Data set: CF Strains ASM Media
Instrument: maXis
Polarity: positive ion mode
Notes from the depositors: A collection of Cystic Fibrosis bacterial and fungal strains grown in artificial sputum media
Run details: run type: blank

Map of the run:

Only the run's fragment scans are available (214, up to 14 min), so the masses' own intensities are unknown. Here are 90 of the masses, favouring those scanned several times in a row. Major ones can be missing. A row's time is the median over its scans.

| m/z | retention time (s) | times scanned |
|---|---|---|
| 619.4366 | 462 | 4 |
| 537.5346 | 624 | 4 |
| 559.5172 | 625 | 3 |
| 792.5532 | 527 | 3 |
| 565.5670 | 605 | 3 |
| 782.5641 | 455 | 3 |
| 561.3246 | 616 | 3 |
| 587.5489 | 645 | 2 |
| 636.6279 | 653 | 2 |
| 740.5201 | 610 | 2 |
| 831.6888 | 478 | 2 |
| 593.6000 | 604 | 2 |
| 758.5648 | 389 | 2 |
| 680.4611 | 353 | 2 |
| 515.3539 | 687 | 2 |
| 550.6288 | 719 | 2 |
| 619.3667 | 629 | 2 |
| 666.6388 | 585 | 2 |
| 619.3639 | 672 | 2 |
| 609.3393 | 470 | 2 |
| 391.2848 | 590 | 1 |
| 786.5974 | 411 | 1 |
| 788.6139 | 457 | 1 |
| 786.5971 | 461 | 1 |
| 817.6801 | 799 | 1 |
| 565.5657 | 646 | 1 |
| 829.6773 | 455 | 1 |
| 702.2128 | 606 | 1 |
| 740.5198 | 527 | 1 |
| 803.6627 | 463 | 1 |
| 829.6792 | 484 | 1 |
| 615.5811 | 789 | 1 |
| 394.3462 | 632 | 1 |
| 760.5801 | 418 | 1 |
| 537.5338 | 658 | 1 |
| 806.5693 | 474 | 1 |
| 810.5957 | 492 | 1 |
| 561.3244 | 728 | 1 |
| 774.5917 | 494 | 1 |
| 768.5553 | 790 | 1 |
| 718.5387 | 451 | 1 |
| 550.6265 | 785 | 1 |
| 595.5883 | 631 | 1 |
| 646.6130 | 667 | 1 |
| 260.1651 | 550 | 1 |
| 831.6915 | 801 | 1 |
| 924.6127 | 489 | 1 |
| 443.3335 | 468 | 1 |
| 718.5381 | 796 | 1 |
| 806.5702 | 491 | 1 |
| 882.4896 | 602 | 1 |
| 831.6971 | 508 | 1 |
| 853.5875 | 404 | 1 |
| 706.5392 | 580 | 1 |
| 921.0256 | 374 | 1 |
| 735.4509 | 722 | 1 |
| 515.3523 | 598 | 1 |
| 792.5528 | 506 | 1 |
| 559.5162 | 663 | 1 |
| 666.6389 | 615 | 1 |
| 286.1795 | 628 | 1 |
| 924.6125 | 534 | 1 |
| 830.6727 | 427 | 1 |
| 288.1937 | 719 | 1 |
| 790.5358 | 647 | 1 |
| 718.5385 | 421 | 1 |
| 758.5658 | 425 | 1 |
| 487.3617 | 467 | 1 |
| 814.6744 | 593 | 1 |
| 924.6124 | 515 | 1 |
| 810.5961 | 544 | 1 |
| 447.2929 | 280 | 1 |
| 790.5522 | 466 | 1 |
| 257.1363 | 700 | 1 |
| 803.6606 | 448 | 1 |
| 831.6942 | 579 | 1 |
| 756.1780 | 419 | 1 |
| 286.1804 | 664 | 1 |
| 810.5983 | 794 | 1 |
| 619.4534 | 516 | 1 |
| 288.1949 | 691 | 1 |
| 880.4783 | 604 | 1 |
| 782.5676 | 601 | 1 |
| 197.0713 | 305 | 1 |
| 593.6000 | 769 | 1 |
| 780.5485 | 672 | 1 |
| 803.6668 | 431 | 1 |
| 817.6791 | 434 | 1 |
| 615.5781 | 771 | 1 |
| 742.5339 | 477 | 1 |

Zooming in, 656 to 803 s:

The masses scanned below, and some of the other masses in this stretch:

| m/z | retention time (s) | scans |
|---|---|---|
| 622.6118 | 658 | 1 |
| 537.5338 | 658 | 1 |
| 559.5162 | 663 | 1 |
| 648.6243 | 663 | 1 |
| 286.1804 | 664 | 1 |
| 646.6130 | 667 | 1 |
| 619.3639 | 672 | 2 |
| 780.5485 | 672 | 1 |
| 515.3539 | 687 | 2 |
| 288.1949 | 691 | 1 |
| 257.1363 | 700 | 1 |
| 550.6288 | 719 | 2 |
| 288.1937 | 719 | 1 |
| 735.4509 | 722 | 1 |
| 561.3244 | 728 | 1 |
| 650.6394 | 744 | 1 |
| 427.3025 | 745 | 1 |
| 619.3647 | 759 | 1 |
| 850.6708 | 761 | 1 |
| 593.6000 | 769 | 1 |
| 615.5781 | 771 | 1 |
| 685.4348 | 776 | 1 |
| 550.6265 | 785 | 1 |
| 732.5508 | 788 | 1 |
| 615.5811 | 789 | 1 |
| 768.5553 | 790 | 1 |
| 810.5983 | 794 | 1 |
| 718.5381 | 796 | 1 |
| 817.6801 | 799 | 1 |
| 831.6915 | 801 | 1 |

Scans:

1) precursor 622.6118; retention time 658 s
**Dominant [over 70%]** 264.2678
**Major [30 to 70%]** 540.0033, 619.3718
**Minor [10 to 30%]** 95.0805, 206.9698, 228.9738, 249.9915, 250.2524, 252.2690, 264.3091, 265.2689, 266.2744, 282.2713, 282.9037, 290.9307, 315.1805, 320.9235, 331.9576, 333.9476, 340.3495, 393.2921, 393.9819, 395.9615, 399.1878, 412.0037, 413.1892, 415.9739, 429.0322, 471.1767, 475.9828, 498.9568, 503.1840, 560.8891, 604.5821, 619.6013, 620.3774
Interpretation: A weak lead: Cer 40:1;O2, C40H79NO3, [M+H]+.

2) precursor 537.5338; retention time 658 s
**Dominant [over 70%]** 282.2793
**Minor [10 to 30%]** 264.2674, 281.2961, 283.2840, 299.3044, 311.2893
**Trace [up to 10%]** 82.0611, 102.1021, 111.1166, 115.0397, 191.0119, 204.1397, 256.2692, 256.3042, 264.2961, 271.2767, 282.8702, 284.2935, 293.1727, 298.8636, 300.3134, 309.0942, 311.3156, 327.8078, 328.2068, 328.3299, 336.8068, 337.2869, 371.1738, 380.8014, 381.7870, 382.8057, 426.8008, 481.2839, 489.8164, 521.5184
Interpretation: Tentative composition C34H69N2O2+.
Possible structures for C34H68N2O2 [M+H]+ (probability): N-[2-(hexadecanoylamino)ethyl]hexadecanamide, CCCCCCCCCCCCCCCC(=O)NCCNC(=O)CCCCCCCCCCCCCCC (20%) | 2-hexyl-N-[2-(2-hexyldecanoylamino)ethyl]decanamide, CCCCCCCCC(CCCCCC)C(=O)NCCNC(=O)C(CCCCCC)CCCCCCCC (4%) | other (76%)
Fragment ions: 111.1166 C8H15+ | 264.2674 C18H34N+ | 271.2767 C16H35N2O+ | 281.2961 C18H37N2+ | 282.2793 C18H36NO+ | 284.2935 C18H38NO+ | 299.3044 C18H39N2O+

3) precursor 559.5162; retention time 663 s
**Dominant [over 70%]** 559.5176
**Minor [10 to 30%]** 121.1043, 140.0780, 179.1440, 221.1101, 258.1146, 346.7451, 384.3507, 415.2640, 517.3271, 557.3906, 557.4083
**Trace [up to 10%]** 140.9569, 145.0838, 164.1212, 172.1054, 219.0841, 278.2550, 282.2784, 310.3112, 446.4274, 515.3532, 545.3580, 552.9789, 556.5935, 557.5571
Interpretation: Tentative composition C34H68N2NaO2+. This ion alone may not settle the call.

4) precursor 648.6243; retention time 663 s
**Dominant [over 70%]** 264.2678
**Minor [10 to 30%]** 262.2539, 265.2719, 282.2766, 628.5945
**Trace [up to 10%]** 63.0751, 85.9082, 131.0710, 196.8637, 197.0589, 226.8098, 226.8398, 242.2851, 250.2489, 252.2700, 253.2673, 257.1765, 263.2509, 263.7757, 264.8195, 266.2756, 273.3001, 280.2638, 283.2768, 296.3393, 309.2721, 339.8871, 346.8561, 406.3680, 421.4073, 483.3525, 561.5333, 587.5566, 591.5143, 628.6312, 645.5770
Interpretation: Tentative composition C42H82NO3+.
Fragment ions: 131.0710 C6H11O3+ | 242.2851 C16H36N+ | 252.2700 C17H34N+ | 262.2539 C18H32N+ | 264.2678 C18H34N+ | 280.2638 C18H34NO+ | 406.3680 C26H48NO2+ | 421.4073 C28H53O2+

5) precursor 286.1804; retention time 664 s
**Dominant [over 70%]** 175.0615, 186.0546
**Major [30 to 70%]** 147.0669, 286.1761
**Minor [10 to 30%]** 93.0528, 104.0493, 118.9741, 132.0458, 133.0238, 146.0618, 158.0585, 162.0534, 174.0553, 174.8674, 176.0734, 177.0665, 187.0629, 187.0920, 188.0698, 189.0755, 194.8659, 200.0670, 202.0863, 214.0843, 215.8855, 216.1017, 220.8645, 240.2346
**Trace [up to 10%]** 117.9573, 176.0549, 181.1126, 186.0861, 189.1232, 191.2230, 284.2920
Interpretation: C18H24NO2+; most likely C18H23NO2 as [M+H]+. No structure assigned.
Possible structures for C18H23NO2 [M+H]+ (probability): 1-hydroxy-2-(non-1-en-1-yl)quinolin-4-one, CCCCCCCC=Cc1cc(=O)c2ccccc2n1O (13%) | 1-hydroxy-2-[(E)-non-2-enyl]quinolin-4-one, CCCCCCC=CCc1cc(=O)c2ccccc2n1O (3%) | other (84%)
Fragment ions: 104.0493 C7H6N+ | 174.0553 C10H8NO2+ | 186.0546 C11H8NO2+ | 188.0698 C11H10NO2+ | 202.0863 C12H12NO2+ | 216.1017 C13H14NO2+

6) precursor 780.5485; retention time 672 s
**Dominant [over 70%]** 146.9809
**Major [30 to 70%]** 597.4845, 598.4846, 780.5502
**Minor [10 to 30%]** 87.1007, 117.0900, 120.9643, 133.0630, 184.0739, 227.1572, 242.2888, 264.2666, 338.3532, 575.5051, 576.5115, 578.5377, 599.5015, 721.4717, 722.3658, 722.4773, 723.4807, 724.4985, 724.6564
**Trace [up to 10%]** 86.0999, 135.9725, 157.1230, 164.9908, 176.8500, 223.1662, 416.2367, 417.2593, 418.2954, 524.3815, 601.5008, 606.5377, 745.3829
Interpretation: Probably PC 34:2, C42H80NO8P, as [M+Na]+.
Fragment ions: 117.0900 C6H13O2+ | 133.0630 C7H10NaO+ | 146.9809 C2H5NaO4P+ | 157.1230 C9H17O2+ | 223.1662 C12H24NaO2+ | 524.3815 C28H56NNaO4P+ | 722.4773 C38H70NNaO8P+ | 780.5502 C42H80NNaO8P+ precursor

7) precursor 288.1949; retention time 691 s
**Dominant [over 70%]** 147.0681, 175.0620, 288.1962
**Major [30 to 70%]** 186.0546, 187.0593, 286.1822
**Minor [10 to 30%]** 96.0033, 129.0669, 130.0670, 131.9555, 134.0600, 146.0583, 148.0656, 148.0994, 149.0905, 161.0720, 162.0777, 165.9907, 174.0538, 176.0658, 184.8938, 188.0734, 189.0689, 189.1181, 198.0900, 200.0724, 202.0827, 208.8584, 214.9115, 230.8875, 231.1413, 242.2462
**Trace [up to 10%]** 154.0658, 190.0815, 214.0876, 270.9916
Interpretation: Composition C18H26NO2+; not identified further. Some main peaks are unassigned, so the spectrum may be mixed.

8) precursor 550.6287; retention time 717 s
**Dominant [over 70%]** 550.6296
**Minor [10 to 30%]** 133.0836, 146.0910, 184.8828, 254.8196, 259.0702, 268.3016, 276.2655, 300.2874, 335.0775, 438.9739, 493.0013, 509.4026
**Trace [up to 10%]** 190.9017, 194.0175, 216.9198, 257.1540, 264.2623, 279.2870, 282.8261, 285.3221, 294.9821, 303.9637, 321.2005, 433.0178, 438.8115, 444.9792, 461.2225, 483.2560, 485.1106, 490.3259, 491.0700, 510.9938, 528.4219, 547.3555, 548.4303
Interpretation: Tentative composition C38H80N+.

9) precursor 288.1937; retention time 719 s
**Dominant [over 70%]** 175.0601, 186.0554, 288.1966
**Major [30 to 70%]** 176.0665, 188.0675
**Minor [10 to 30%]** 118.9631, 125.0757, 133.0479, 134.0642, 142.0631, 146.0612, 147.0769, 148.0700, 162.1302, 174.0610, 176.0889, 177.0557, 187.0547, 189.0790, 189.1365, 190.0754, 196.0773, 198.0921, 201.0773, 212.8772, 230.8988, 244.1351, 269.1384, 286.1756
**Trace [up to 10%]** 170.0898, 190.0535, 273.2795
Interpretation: Composition C18H26NO2+; not identified further. This scan alone may not settle the call. Some main peaks are unassigned, so the spectrum may be mixed.

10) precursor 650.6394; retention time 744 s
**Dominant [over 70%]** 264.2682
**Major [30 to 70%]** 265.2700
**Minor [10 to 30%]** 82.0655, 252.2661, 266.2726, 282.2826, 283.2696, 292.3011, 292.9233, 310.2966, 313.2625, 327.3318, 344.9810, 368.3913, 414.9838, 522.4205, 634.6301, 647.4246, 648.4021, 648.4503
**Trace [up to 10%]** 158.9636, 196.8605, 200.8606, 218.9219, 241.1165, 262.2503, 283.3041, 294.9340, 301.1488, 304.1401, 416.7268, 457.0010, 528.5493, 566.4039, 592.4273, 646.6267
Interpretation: Tentative composition C42H84NO3+. This scan alone may not settle the call. Some main peaks are unassigned, so the spectrum may be mixed.

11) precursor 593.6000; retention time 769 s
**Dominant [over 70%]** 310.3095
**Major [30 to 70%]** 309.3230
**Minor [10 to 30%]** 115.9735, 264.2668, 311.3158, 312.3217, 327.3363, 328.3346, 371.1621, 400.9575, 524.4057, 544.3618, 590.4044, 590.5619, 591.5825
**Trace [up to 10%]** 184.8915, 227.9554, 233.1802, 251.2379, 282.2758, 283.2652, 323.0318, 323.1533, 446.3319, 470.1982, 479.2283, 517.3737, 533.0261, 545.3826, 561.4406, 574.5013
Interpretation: C38H77N2O2+; most likely C38H76N2O2 as [M+H]+. No structure assigned.

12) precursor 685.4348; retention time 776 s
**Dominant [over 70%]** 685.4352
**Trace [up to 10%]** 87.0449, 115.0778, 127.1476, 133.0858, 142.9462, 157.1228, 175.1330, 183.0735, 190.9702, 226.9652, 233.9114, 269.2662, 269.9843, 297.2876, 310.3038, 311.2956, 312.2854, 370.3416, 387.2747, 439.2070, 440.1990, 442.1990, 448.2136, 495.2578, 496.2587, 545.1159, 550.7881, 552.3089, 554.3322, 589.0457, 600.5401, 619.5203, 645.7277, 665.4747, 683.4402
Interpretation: Composition C42H63NaO4P+; not identified further. This ion alone may not settle the call.

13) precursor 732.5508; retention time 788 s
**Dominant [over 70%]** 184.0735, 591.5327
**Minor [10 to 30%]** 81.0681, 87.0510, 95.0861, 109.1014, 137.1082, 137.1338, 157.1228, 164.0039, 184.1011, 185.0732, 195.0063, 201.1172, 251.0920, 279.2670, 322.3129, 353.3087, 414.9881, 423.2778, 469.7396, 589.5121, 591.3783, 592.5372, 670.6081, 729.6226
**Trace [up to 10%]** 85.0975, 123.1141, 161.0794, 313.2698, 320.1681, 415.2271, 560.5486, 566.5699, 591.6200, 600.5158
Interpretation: Tentative composition C40H79NO8P+. Likely class: Glycerophospholipids.
Fragment ions: 95.0861 C7H11+ | 109.1014 C8H13+ | 137.1338 C10H17+ | 157.1228 C9H17O2+ | 251.0920 C13H15O5+ | 279.2670 C19H35O+ | 322.3129 C21H40NO+ | 591.5327 C38H71O4+ | 600.5158 C35H71NO4P+

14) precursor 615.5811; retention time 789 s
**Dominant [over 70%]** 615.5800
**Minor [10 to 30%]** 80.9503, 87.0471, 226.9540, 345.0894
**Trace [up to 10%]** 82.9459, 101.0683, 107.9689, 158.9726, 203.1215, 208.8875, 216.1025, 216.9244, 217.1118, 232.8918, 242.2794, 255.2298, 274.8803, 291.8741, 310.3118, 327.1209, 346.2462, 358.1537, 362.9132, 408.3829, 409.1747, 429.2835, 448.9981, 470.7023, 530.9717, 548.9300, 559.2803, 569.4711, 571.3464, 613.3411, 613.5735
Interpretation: Tentative composition C38H76N2NaO2+. This ion alone may not settle the call.

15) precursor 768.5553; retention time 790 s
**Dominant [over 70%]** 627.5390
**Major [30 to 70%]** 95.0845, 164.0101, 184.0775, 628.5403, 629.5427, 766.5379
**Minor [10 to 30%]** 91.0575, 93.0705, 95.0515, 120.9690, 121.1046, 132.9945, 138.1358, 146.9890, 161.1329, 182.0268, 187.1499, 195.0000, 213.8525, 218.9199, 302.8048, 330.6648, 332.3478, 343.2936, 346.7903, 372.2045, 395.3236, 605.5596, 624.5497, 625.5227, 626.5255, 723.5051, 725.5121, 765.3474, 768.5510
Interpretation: Tentative composition C43H79NO8P+.

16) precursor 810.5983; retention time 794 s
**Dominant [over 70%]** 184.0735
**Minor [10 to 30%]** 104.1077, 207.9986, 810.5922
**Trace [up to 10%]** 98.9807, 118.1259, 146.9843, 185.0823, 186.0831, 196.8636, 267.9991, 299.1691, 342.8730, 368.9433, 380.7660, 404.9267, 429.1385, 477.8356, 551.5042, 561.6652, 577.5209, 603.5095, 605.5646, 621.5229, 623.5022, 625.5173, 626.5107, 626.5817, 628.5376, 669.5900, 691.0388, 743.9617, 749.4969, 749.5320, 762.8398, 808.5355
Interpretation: Probably PC 38:4, C46H84NO8P, as [M+H]+.
Fragment ions: 104.1077 C5H14NO+ | 146.9843 C4H4O4P+ | 185.0823 C9H13O4+ | 267.9991 C10H7NO6P+ | 551.5042 C35H67O4+ | 577.5209 C37H69O4+ | 603.5095 C35H72O5P+ | 621.5229 C35H74O6P+ | 623.5022 C34H72O7P+ | 628.5376 C37H75NO4P+ | 810.5922 C46H85NO8P+ precursor

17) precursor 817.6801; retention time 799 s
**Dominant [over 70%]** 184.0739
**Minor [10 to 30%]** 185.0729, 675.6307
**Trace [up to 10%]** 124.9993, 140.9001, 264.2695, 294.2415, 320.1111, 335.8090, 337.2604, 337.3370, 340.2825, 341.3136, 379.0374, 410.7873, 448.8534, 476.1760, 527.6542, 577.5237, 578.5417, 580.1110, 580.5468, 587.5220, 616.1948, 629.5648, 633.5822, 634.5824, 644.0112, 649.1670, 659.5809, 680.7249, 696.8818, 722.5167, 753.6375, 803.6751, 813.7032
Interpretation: Tentative composition C46H94N2O7P+.
Fragment ions: 264.2695 C18H34N+ | 294.2415 C18H32NO2+ | 629.5648 C38H78O4P+

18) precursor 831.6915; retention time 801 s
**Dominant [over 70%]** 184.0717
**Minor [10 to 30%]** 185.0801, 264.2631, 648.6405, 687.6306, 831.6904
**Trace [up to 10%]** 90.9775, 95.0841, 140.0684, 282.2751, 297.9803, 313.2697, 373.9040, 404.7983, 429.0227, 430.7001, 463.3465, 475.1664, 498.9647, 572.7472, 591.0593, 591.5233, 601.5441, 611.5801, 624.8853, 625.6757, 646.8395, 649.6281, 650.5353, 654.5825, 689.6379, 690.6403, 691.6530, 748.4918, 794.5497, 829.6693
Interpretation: A weak lead: SM 42:1;O3, C47H95N2O7P, [M+H]+.
Fragment ions: 185.0801 C9H13O4+ | 648.6405 C46H82N+ | 690.6403 C44H84NO4+ | 831.6904 C47H96N2O7P+ precursor

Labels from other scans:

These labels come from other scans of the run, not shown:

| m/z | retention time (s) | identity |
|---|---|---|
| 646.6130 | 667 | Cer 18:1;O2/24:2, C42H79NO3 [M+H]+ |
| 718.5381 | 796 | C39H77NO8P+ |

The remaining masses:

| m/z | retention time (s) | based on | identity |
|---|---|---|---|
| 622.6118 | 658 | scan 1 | tentatively Cer 40:1;O2, C40H79NO3 [M+H]+ |
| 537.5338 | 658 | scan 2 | tentatively C34H69N2O2+ |
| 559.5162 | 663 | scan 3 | tentatively C34H68N2NaO2+ |
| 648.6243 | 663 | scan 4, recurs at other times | tentatively C42H82NO3+ (perhaps background, or a peak's tail) |
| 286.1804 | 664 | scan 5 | probably C18H23NO2 [M+H]+ |
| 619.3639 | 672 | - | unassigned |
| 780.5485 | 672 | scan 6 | likely PC 34:2, C42H80NO8P [M+Na]+ |
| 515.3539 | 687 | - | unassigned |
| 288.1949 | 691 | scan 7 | probably C18H26NO2+ (the spectrum may be mixed) |
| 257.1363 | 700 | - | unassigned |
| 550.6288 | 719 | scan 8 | tentatively C38H80N+ |
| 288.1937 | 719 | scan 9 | probably C18H26NO2+ (the spectrum may be mixed) |
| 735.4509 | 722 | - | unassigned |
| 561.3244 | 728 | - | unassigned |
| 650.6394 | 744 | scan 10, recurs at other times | tentatively C42H84NO3+ (the spectrum may be mixed) (perhaps background, or a peak's tail) |
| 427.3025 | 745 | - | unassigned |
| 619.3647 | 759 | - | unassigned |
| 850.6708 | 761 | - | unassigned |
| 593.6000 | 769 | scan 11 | probably C38H76N2O2 [M+H]+ |
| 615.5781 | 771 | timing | probably [M+Na]+ of the molecule that gives 593.6000 (C38H76N2O2) |
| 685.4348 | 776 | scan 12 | probably C42H63NaO4P+ |
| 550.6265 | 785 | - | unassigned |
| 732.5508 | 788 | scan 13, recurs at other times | tentatively C40H79NO8P+ (perhaps background, or a peak's tail) |
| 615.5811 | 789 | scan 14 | tentatively C38H76N2NaO2+ |
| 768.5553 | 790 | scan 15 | tentatively C43H79NO8P+ |
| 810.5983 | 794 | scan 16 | likely PC 38:4, C46H84NO8P [M+H]+ |
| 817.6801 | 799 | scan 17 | tentatively C46H94N2O7P+ |
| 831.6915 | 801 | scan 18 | tentatively SM 42:1;O3, C47H95N2O7P [M+H]+ |

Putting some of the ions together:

- At 769 s, 2 masses probably come from one molecule, C38H76N2O2: 593.6000 [M+H]+ and 615.5781 [M+Na]+.